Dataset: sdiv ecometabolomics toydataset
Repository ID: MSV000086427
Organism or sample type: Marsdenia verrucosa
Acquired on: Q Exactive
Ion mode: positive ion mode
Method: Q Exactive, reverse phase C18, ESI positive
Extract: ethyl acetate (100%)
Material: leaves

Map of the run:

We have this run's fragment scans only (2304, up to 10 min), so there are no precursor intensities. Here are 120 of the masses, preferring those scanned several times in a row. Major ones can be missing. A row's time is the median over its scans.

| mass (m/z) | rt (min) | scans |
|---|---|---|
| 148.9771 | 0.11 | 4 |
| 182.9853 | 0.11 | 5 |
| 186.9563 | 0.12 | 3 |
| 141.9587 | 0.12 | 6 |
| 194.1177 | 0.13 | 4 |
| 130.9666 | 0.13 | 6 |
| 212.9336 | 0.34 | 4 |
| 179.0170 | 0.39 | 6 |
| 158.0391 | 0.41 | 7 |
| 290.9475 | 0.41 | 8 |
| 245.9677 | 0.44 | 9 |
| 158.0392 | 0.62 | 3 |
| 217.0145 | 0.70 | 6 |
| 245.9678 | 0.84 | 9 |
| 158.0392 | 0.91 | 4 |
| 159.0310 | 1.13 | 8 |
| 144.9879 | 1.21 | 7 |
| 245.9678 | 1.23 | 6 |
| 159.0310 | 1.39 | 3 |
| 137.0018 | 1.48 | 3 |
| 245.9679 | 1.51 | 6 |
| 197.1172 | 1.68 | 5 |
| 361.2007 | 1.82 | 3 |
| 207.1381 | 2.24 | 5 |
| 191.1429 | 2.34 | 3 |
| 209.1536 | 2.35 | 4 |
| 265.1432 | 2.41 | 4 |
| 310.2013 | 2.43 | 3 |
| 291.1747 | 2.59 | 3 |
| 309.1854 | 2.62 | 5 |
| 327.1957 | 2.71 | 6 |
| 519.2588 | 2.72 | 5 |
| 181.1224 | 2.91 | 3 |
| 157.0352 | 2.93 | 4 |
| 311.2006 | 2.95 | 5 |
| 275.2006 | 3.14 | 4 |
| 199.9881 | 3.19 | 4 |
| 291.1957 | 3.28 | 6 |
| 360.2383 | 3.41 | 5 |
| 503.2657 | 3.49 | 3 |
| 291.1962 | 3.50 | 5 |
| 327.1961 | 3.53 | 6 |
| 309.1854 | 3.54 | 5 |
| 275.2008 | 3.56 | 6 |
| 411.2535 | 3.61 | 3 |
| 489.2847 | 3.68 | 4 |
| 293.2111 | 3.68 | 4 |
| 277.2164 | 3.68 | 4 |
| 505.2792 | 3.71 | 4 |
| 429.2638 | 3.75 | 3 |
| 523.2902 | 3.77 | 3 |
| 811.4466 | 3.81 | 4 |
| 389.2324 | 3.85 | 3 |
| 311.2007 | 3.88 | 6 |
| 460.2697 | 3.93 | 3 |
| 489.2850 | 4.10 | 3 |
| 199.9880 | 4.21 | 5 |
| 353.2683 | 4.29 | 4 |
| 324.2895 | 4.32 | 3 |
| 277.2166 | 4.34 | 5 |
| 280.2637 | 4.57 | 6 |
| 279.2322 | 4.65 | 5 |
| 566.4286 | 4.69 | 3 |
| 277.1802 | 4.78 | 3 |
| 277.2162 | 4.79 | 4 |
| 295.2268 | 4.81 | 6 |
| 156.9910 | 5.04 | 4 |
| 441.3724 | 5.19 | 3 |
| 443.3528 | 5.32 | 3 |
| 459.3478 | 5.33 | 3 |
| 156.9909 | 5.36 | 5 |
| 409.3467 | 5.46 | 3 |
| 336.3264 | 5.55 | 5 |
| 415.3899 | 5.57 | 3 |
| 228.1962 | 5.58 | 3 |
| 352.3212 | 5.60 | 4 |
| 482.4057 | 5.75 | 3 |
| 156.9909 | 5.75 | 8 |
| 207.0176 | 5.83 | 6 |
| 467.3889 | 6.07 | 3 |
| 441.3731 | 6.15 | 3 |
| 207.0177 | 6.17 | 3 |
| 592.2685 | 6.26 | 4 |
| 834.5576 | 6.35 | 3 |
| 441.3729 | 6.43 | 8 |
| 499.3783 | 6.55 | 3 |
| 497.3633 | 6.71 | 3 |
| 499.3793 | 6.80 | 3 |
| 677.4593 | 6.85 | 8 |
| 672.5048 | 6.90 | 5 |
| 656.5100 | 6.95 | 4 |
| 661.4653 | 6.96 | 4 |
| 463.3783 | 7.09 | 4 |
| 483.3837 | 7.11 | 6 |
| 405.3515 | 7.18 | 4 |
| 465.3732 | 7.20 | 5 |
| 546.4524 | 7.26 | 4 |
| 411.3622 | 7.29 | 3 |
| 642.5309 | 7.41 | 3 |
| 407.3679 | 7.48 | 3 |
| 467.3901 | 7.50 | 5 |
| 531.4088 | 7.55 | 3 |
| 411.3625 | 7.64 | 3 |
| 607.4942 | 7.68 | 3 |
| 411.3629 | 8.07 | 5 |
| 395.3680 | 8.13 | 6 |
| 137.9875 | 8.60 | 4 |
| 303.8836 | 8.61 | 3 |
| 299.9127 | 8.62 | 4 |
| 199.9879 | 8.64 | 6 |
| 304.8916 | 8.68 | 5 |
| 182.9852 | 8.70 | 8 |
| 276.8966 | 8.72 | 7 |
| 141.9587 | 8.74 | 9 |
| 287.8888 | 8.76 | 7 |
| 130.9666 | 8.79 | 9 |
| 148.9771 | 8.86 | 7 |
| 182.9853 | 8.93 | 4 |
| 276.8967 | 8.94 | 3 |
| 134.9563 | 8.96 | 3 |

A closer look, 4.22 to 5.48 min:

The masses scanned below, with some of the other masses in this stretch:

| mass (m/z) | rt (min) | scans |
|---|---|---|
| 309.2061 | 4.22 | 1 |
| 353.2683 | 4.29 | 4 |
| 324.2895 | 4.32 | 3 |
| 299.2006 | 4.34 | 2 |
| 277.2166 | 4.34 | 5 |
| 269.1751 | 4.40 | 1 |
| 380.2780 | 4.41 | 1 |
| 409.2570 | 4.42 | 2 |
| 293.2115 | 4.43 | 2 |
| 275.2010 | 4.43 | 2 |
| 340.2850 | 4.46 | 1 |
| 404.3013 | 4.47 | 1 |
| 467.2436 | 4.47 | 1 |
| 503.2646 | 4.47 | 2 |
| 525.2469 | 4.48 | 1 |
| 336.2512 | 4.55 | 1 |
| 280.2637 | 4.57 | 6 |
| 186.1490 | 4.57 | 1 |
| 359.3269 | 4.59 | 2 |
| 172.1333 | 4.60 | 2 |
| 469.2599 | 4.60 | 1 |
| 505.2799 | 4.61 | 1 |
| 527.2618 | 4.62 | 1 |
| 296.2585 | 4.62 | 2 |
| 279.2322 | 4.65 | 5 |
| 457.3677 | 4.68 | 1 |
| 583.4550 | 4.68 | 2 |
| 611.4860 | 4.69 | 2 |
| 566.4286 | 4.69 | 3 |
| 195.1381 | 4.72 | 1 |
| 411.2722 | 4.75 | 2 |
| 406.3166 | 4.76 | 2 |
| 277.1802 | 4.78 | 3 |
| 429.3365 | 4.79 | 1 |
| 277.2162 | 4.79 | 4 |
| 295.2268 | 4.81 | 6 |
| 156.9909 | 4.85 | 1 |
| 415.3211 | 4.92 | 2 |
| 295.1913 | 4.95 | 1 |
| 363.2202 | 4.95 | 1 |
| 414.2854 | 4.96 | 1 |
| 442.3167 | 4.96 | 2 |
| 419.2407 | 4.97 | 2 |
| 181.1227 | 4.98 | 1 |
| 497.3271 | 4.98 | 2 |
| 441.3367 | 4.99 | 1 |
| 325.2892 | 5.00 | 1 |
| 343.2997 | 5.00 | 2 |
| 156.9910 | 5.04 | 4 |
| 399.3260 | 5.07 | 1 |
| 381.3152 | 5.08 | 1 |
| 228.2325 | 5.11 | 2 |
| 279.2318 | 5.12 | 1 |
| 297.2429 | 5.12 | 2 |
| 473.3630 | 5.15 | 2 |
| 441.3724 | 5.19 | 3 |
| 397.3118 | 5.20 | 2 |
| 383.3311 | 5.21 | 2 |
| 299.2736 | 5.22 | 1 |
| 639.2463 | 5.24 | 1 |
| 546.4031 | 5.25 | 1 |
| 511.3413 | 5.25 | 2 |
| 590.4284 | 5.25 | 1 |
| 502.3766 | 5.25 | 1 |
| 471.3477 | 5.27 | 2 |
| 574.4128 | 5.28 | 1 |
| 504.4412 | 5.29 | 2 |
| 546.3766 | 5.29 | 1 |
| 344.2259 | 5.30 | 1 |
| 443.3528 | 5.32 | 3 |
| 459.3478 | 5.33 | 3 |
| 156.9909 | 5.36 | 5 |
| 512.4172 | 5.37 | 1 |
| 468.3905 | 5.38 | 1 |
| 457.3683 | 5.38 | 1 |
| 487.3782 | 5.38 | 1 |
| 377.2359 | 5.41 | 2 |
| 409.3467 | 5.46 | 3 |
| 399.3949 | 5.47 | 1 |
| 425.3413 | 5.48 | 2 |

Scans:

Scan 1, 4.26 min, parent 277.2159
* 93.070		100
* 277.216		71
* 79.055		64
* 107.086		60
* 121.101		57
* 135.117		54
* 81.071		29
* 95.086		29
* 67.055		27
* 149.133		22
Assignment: Composition C18H29O2+; not identified further.
Assigned peaks: 67.055 C5H7+; 79.055 C6H7+; 81.071 C6H9+; 93.070 C7H9+; 95.086 C7H11+; 107.086 C8H11+; 135.117 C10H15+; 149.133 C11H17+; 277.216 C18H29O2+ (precursor)

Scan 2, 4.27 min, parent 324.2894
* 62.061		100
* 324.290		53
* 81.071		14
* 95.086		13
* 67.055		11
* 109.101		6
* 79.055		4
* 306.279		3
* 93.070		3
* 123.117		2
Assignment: Lipid NAE 18:2 (C20H37NO2, [M+H]+); chains and positions are not fixed.
Assigned peaks: 62.061 C2H8NO+; 67.055 C5H7+; 81.071 C6H9+; 95.086 C7H11+; 109.101 C8H13+; 324.290 C20H38NO2+ (precursor)

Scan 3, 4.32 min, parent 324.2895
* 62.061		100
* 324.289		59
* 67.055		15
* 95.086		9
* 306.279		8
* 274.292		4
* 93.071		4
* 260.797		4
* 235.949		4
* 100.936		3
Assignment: [M+H]+ of NAE 18:2, C20H37NO2 (rule-based lipid annotation).
Assigned peaks: 62.061 C2H8NO+; 67.055 C5H7+; 93.071 C7H9+; 95.086 C7H11+; 306.279 C20H36NO+ (H2O lost); 324.289 C20H38NO2+ (precursor)

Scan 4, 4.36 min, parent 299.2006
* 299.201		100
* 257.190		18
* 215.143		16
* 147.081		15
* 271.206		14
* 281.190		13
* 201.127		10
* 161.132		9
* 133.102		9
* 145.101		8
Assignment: Composition C20H27O2+; not identified further.
Assigned peaks: 145.101 C11H13+; 147.081 C10H11O+; 201.127 C14H17O+ (C6H10O lost); 215.143 C15H19O+ (C5H8O lost); 257.190 C18H25O+ (C2H2O lost); 271.206 C19H27O+ (CO lost); 281.190 C20H25O+ (H2O lost); 299.201 C20H27O2+ (precursor)

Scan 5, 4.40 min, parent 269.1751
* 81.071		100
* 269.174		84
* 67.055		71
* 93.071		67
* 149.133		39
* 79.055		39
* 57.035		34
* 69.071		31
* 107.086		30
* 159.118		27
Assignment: Composition C15H25O4+; not identified further.
Assigned peaks: 57.035 C3H5O+; 67.055 C5H7+; 69.071 C5H9+; 79.055 C6H7+; 81.071 C6H9+; 93.071 C7H9+; 107.086 C8H11+; 149.133 C11H17+; 159.118 C12H15+; 269.174 C15H25O4+ (precursor)

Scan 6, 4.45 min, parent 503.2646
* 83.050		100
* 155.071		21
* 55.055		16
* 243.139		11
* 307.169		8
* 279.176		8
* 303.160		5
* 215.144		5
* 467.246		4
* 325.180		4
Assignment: Tentative composition C28H39O8+.
Assigned peaks: 55.055 C4H7+; 83.050 C5H7O+; 155.071 C8H11O3+; 215.144 C15H19O+; 243.139 C16H19O2+; 279.176 C20H23O+; 303.160 C18H23O4+; 307.169 C21H23O2+; 325.180 C21H25O3+; 467.246 C28H35O6+ (2 H2O lost)

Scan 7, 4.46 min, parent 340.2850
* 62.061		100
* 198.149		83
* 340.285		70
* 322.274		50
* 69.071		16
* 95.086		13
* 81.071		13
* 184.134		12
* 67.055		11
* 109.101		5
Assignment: Ion C20H38NO3+, likely [M+H]+ of C20H37NO3; structure open.
Assigned peaks: 62.061 C2H8NO+; 67.055 C5H7+; 69.071 C5H9+; 81.071 C6H9+; 95.086 C7H11+; 109.101 C8H13+; 184.134 C10H18NO2+; 198.149 C11H20NO2+; 322.274 C20H36NO2+ (H2O lost); 340.285 C20H38NO3+ (precursor)

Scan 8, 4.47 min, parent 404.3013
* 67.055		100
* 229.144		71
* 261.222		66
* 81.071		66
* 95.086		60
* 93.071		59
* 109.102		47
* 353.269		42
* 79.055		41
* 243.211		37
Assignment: Ion C21H42NO6+, likely [M+NH4]+ of C21H38O6; structure open.
Assigned peaks: 67.055 C5H7+; 79.055 C6H7+; 81.071 C6H9+; 93.071 C7H9+; 95.086 C7H11+; 109.102 C8H13+; 229.144 C12H21O4+; 243.211 C18H27+; 261.222 C18H29O+

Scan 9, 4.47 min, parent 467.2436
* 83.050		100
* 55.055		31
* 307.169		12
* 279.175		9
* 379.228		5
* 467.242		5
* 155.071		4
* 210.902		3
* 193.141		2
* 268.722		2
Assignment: Tentative composition C28H35O6+.
Assigned peaks: 55.055 C4H7+; 83.050 C5H7O+; 155.071 C8H11O3+; 279.175 C20H23O+; 307.169 C21H23O2+; 379.228 C25H31O3+ (C3H4O3 lost); 467.242 C28H35O6+ (precursor)

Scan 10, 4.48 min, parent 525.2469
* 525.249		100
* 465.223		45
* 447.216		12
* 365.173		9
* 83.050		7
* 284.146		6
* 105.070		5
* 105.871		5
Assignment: Composition C28H38NaO8+; not identified further. Another ion of the same compound would help confirm this.

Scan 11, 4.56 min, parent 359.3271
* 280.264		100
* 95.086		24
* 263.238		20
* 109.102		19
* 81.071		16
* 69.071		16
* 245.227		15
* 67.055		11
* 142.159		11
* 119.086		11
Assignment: Formula candidates: C20H43N2O3+, score 0.65. The first would be C20H42N2O3 as [M+H]+. Under C20H43N2O3+: peaks explained: 280.264 C18H34NO+, 263.238 C18H31O+, 245.227 C18H29+, 142.159 C9H20N+, 119.086 C9H11+, 109.102 C8H13+, 95.086 C7H11+, 81.071 C6H9+, 69.071 C5H9+, 67.055 C5H7+.

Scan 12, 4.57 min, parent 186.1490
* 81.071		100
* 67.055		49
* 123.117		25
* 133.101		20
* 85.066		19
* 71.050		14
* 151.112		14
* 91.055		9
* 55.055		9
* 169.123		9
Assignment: Composition C10H20NO2+; not identified further.
Assigned peaks: 55.055 C4H7+; 67.055 C5H7+; 71.050 C4H7O+; 81.071 C6H9+; 85.066 C5H9O+; 91.055 C7H7+; 123.117 C9H15+ (CH5NO2 lost); 151.112 C10H15O+ (H2O + NH3 lost); 169.123 C10H17O2+ (NH3 lost)

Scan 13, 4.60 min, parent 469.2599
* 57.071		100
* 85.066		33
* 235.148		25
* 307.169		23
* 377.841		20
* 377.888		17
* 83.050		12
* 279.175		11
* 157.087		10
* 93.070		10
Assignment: Low-mass fragments fit 157.087 C8H13O3+, 93.070 C7H9+, 85.066 C5H9O+, 83.050 C5H7O+.

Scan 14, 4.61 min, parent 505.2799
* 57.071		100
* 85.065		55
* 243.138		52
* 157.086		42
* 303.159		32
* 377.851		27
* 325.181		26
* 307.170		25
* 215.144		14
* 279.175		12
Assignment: Tentative composition C28H41O8+.
Assigned peaks: 57.071 C4H9+; 85.065 C5H9O+; 157.086 C8H13O3+; 215.144 C15H19O+; 243.138 C16H19O2+; 279.175 C20H23O+; 303.159 C18H23O4+; 325.181 C21H25O3+

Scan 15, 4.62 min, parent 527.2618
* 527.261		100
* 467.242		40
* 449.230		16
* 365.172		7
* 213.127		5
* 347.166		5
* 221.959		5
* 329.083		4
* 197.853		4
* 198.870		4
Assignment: Composition C28H40NaO8+; not identified further.
Assigned peaks: 213.127 C15H17O+; 365.172 C21H26NaO4+; 449.230 C26H34NaO5+ (C2H6O3 lost); 467.242 C26H36NaO6+ (C2H4O2 lost); 527.261 C28H40NaO8+ (precursor)

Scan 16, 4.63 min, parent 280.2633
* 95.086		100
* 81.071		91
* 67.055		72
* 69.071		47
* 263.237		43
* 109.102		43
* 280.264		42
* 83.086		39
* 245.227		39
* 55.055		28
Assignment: Composition C18H34NO+; not identified further. Class: Fatty Acyls.
Assigned peaks: 55.055 C4H7+; 67.055 C5H7+; 69.071 C5H9+; 81.071 C6H9+; 83.086 C6H11+; 95.086 C7H11+; 109.102 C8H13+; 245.227 C18H29+ (H2O + NH3 lost); 263.237 C18H31O+ (NH3 lost); 280.264 C18H34NO+ (precursor)

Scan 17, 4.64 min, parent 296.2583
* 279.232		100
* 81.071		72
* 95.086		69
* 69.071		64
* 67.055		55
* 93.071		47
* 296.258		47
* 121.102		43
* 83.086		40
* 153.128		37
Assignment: Composition C18H34NO2+; not identified further.
Assigned peaks: 67.055 C5H7+; 69.071 C5H9+; 81.071 C6H9+; 83.086 C6H11+; 93.071 C7H9+; 95.086 C7H11+; 153.128 C10H17O+; 279.232 C18H31O2+ (NH3 lost); 296.258 C18H34NO2+ (precursor)

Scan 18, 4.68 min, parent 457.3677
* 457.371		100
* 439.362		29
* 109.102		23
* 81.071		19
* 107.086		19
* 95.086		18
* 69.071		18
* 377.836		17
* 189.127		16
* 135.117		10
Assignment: Ion C30H49O3+, likely [M+H]+ of C30H48O3; structure open.
Assigned peaks: 69.071 C5H9+; 81.071 C6H9+; 95.086 C7H11+; 107.086 C8H11+; 109.102 C8H13+; 135.117 C10H15+; 189.127 C13H17O+; 457.371 C30H49O3+ (precursor)

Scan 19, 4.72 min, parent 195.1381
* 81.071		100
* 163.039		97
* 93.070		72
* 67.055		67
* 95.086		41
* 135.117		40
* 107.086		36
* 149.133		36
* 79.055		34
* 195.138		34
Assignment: Composition C12H19O2+; not identified further.
Assigned peaks: 67.055 C5H7+; 79.055 C6H7+; 81.071 C6H9+; 93.070 C7H9+; 95.086 C7H11+; 107.086 C8H11+ (C4H8O2 lost); 135.117 C10H15+ (C2H4O2 lost); 149.133 C11H17+ (CH2O2 lost); 195.138 C12H19O2+ (precursor)

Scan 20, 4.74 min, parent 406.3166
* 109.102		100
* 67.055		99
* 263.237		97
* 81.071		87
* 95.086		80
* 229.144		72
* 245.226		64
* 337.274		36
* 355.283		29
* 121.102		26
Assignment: Ion C21H44NO6+, likely [M+NH4]+ of C21H40O6; structure open.
Assigned peaks: 67.055 C5H7+; 81.071 C6H9+; 95.086 C7H11+; 109.102 C8H13+; 245.226 C18H29+; 263.237 C18H31O+

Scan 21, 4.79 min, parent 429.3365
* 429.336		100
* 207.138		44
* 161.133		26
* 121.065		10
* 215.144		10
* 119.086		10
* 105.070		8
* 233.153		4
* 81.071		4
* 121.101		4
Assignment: Ion C28H45O3+, likely [M+H]+ of C28H44O3; structure open.
Assigned peaks: 81.071 C6H9+; 105.070 C8H9+; 119.086 C9H11+; 121.065 C8H9O+; 161.133 C12H17+; 215.144 C15H19O+; 233.153 C15H21O2+; 429.336 C28H45O3+ (precursor)

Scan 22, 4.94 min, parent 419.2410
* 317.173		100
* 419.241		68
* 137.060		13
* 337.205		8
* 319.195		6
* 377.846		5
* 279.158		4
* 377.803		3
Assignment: Ion C22H36NaO6+, likely [M+Na]+ of C22H36O6; structure open.
Assigned peaks: 137.060 C8H9O2+; 317.173 C17H26NaO4+; 419.241 C22H36NaO6+ (precursor)

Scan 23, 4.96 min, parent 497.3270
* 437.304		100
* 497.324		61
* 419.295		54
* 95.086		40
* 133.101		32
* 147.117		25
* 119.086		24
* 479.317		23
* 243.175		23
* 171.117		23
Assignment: Precursor loses H2O to 479.317. Low-mass fragments fit 171.117 C13H15+, 147.117 C11H15+, 119.086 C9H11+, 95.086 C7H11+.

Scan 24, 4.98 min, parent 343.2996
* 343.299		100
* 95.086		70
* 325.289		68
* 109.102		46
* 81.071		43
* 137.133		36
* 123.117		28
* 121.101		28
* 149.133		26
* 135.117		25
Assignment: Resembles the [M+H-H2O]+ spectrum of 24(S)-hydroxycholesterol (CC(C)C(O)CCC(C)C1CCC2C3CC=C4CC(O)CCC4(C)C3CCC12C, m/z 385.3465); the precursor differs by -C3H6. (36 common, 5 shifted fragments) That gives C24H39O+.
Assigned peaks: 81.071 C6H9+; 95.086 C7H11+; 109.102 C8H13+; 123.117 C9H15+; 135.117 C10H15+; 137.133 C10H17+; 149.133 C11H17+; 325.289 C24H37+ (H2O lost); 343.299 C24H39O+ (precursor)

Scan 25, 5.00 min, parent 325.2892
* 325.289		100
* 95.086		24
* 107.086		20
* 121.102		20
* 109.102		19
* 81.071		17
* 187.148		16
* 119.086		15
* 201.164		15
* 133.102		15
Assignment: Composition C24H37+; not identified further.
Assigned peaks: 81.071 C6H9+; 95.086 C7H11+; 107.086 C8H11+; 109.102 C8H13+; 119.086 C9H11+; 187.148 C14H19+; 201.164 C15H21+; 325.289 C24H37+ (precursor)

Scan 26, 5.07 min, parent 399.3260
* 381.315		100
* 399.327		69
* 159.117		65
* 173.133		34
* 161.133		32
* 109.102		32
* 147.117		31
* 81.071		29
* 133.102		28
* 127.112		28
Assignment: Composition C27H43O2+; not identified further. Class: Steroids and steroid derivatives.
Assigned peaks: 81.071 C6H9+; 109.102 C8H13+; 127.112 C8H15O+; 147.117 C11H15+; 159.117 C12H15+; 161.133 C12H17+; 173.133 C13H17+; 381.315 C27H41O+ (H2O lost); 399.327 C27H43O2+ (precursor)

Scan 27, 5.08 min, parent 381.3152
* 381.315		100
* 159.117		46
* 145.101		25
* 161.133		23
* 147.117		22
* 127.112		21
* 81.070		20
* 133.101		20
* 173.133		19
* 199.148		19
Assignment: Composition C27H41O+; not identified further. Class: Steroids and steroid derivatives.
Assigned peaks: 81.070 C6H9+; 127.112 C8H15O+; 145.101 C11H13+; 147.117 C11H15+; 159.117 C12H15+; 161.133 C12H17+; 173.133 C13H17+; 199.148 C15H19+; 381.315 C27H41O+ (precursor)

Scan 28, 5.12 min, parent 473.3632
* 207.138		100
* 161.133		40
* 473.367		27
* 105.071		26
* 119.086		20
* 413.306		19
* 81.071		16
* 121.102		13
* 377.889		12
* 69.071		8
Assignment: Composition C30H49O4+; not identified further.
Assigned peaks: 69.071 C5H9+; 81.071 C6H9+; 105.071 C8H9+; 119.086 C9H11+; 161.133 C12H17+; 207.138 C13H19O2+; 413.306 C27H41O3+ (C3H8O lost); 473.367 C30H49O4+ (precursor)

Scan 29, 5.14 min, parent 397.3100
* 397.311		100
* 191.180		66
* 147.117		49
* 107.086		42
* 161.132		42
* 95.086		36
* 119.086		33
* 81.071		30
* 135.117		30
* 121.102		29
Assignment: Composition C27H41O2+; not identified further.
Assigned peaks: 81.071 C6H9+; 95.086 C7H11+; 107.086 C8H11+; 119.086 C9H11+; 135.117 C10H15+; 147.117 C11H15+; 161.132 C12H17+; 191.180 C14H23+; 397.311 C27H41O2+ (precursor)

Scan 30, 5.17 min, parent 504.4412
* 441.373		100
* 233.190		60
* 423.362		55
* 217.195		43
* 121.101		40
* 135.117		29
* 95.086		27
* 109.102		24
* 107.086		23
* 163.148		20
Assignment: Ion C32H58NO3+, likely [M+NH4]+ of C32H54O3; structure open.
Assigned peaks: 95.086 C7H11+; 107.086 C8H11+; 109.102 C8H13+; 135.117 C10H15+; 163.148 C12H19+; 217.195 C16H25+; 233.190 C16H25O+; 441.373 C30H49O2+

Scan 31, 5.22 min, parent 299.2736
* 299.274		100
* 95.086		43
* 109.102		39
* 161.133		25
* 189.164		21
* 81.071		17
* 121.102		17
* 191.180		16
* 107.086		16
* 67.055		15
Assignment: Composition C22H35+; not identified further.
Assigned peaks: 67.055 C5H7+; 81.071 C6H9+; 95.086 C7H11+; 107.086 C8H11+; 109.102 C8H13+; 161.133 C12H17+; 189.164 C14H21+; 191.180 C14H23+; 299.274 C22H35+ (precursor)

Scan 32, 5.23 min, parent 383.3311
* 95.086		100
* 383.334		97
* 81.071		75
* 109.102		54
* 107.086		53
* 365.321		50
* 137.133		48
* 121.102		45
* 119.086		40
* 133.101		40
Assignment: Composition C27H43O+; not identified further.
Assigned peaks: 81.071 C6H9+; 95.086 C7H11+; 107.086 C8H11+; 109.102 C8H13+; 119.086 C9H11+; 137.133 C10H17+; 365.321 C27H41+ (H2O lost); 383.334 C27H43O+ (precursor)

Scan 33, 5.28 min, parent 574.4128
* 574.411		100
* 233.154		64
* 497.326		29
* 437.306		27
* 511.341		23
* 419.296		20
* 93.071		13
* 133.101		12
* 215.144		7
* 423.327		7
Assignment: Low-mass fragments fit 93.071 C7H9+.

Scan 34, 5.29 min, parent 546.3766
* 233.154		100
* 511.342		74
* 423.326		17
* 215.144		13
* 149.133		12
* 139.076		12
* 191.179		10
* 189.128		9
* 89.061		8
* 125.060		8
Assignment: Ion C32H52NO6+, likely [M+NH4]+ of C32H48O6; structure open.
Assigned peaks: 125.060 C7H9O2+; 139.076 C8H11O2+; 149.133 C11H17+; 189.128 C13H17O+; 191.179 C14H23+; 215.144 C15H19O+; 233.154 C15H21O2+; 423.326 C29H43O2+; 511.342 C32H47O5+ (H2O + NH3 lost)

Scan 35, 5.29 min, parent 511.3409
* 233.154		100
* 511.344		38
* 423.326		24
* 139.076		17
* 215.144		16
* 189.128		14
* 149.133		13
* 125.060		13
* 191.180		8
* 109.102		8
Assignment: Composition C32H47O5+; not identified further.
Assigned peaks: 109.102 C8H13+; 125.060 C7H9O2+; 139.076 C8H11O2+; 149.133 C11H17+; 189.128 C13H17O+; 191.180 C14H23+; 215.144 C15H19O+; 233.154 C15H21O2+; 423.326 C29H43O2+ (C3H4O3 lost); 511.344 C32H47O5+ (precursor)

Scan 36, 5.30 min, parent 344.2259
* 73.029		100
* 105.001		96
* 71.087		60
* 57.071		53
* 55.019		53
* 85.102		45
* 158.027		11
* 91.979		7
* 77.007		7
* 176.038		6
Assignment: Ion C18H34NO3S+, likely [M+H]+ of C18H33NO3S; structure open.
Assigned peaks: 55.019 C3H3O+; 57.071 C4H9+; 71.087 C5H11+; 73.029 C3H5O2+; 77.007 C2H5OS+; 85.102 C6H13+; 105.001 C3H5O2S+; 158.027 C6H8NO2S+; 176.038 C6H10NO3S+
Candidates for C18H33NO3S [M+H]+, with the chance of each: CCCCCCCCCCCCOC(=O)CCS(=O)CCC#N (in silico), p=0.15; not listed, p=0.85

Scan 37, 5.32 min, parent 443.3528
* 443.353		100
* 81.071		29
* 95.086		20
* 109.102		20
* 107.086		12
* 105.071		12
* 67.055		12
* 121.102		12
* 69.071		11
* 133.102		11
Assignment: Composition C29H47O3+; not identified further.
Assigned peaks: 67.055 C5H7+; 69.071 C5H9+; 81.071 C6H9+; 95.086 C7H11+; 105.071 C8H9+; 107.086 C8H11+; 109.102 C8H13+; 443.353 C29H47O3+ (precursor)

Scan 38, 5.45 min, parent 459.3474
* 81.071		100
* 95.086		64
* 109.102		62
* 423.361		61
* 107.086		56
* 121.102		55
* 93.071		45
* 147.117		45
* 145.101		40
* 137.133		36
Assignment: Ion C29H47O4+, likely [M+H]+ of C29H46O4; structure open. Class: Prenol lipids.
Assigned peaks: 81.071 C6H9+; 93.071 C7H9+; 95.086 C7H11+; 107.086 C8H11+; 109.102 C8H13+; 137.133 C10H17+; 145.101 C11H13+; 147.117 C11H15+

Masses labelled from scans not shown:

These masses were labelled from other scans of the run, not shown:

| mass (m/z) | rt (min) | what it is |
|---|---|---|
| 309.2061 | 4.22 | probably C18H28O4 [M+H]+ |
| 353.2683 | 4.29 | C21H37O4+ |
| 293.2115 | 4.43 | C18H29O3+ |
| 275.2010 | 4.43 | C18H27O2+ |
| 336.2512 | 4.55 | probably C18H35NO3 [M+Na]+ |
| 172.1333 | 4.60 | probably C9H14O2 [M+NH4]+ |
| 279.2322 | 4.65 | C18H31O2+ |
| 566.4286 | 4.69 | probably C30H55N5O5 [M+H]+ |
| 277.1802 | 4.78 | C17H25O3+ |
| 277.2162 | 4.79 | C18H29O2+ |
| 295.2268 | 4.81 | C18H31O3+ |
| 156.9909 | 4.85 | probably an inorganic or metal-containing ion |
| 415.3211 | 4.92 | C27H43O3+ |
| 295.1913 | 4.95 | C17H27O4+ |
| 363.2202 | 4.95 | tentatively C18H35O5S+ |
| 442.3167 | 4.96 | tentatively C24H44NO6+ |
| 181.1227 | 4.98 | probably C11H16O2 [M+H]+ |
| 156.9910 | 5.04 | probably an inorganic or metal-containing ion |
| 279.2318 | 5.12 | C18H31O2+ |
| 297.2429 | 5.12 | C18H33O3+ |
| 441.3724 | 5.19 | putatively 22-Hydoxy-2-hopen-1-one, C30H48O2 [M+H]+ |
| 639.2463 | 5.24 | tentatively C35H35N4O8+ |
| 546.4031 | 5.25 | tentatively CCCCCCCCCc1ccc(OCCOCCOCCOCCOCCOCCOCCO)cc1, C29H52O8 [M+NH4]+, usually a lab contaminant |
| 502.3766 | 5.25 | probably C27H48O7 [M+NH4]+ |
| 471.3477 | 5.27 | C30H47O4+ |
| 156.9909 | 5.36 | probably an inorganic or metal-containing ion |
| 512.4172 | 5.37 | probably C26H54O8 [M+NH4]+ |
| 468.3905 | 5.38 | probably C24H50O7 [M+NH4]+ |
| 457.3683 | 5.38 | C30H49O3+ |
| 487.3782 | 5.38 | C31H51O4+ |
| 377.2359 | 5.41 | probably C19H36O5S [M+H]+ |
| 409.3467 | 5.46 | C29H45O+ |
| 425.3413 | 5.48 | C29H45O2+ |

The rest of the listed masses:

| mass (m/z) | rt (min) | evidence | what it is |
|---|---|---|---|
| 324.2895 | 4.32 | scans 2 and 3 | NAE 18:2, C20H37NO2 [M+H]+ |
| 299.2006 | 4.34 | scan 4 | C20H27O2+ |
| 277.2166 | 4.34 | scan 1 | C18H29O2+ |
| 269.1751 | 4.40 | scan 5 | C15H25O4+ |
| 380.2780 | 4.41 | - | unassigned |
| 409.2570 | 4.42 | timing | probably [M+Na]+ of the molecule that gives 404.3013 (C21H38O6) |
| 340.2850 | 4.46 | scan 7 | probably C20H37NO3 [M+H]+ |
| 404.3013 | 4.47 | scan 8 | probably C21H38O6 [M+NH4]+ |
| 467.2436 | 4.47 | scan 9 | tentatively C28H35O6+ |
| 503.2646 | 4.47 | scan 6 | tentatively C28H39O8+ |
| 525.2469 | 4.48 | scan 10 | probably C28H38NaO8+ |
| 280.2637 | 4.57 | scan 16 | C18H34NO+ |
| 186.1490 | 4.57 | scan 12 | C10H20NO2+ |
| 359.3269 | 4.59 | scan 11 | unassigned |
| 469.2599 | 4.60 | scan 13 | unassigned |
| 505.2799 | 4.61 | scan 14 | tentatively C28H41O8+ |
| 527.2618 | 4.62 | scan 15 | C28H40NaO8+ |
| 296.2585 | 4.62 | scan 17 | C18H34NO2+ |
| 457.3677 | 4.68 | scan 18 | probably C30H48O3 [M+H]+ |
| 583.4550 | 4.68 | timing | probably [M+NH4]+ of the molecule that gives 566.4286 (C30H55N5O5) |
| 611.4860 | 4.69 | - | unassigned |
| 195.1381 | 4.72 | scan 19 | C12H19O2+ |
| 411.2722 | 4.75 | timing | probably [M+Na]+ of the molecule that gives 406.3166 (C21H40O6) |
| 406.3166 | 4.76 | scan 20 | probably C21H40O6 [M+NH4]+ |
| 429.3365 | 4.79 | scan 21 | probably C28H44O3 [M+H]+ |
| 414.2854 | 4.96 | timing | probably [M+NH4]+ of the molecule that gives 419.2407 (C22H36O6) |
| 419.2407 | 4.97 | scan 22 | probably C22H36O6 [M+Na]+ |
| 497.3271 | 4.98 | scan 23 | unassigned |
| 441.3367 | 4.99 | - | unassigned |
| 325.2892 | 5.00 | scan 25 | C24H37+ |
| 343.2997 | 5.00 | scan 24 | C24H39O+ |
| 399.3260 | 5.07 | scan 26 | C27H43O2+ |
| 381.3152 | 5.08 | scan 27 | C27H41O+ |
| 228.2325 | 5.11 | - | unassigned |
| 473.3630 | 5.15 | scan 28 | C30H49O4+ |
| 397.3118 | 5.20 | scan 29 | C27H41O2+ |
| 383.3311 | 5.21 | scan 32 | C27H43O+ |
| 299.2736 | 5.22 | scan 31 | C22H35+ |
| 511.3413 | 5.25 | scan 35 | C32H47O5+ |
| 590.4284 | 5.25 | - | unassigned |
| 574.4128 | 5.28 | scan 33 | unassigned |
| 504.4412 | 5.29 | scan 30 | probably C32H54O3 [M+NH4]+ |
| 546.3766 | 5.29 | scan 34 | probably C32H48O6 [M+NH4]+ |
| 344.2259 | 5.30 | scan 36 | probably C18H33NO3S [M+H]+ |
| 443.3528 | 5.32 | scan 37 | C29H47O3+ |
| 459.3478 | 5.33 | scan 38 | probably C29H46O4 [M+H]+ |
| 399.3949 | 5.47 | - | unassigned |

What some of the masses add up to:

- At 4.47 min, 2 masses probably come from one molecule, C21H38O6: 404.3013 [M+NH4]+ and 409.2570 [M+Na]+.
- At 4.69 min, 2 masses probably come from one molecule, C30H55N5O5: 566.4286 [M+H]+ and 583.4550 [M+NH4]+.
- At 4.76 min, 2 masses probably come from one molecule, C21H40O6: 406.3166 [M+NH4]+ and 411.2722 [M+Na]+.
- At 4.97 min, 2 masses probably come from one molecule, C22H36O6: 419.2407 [M+Na]+ and 414.2854 [M+NH4]+.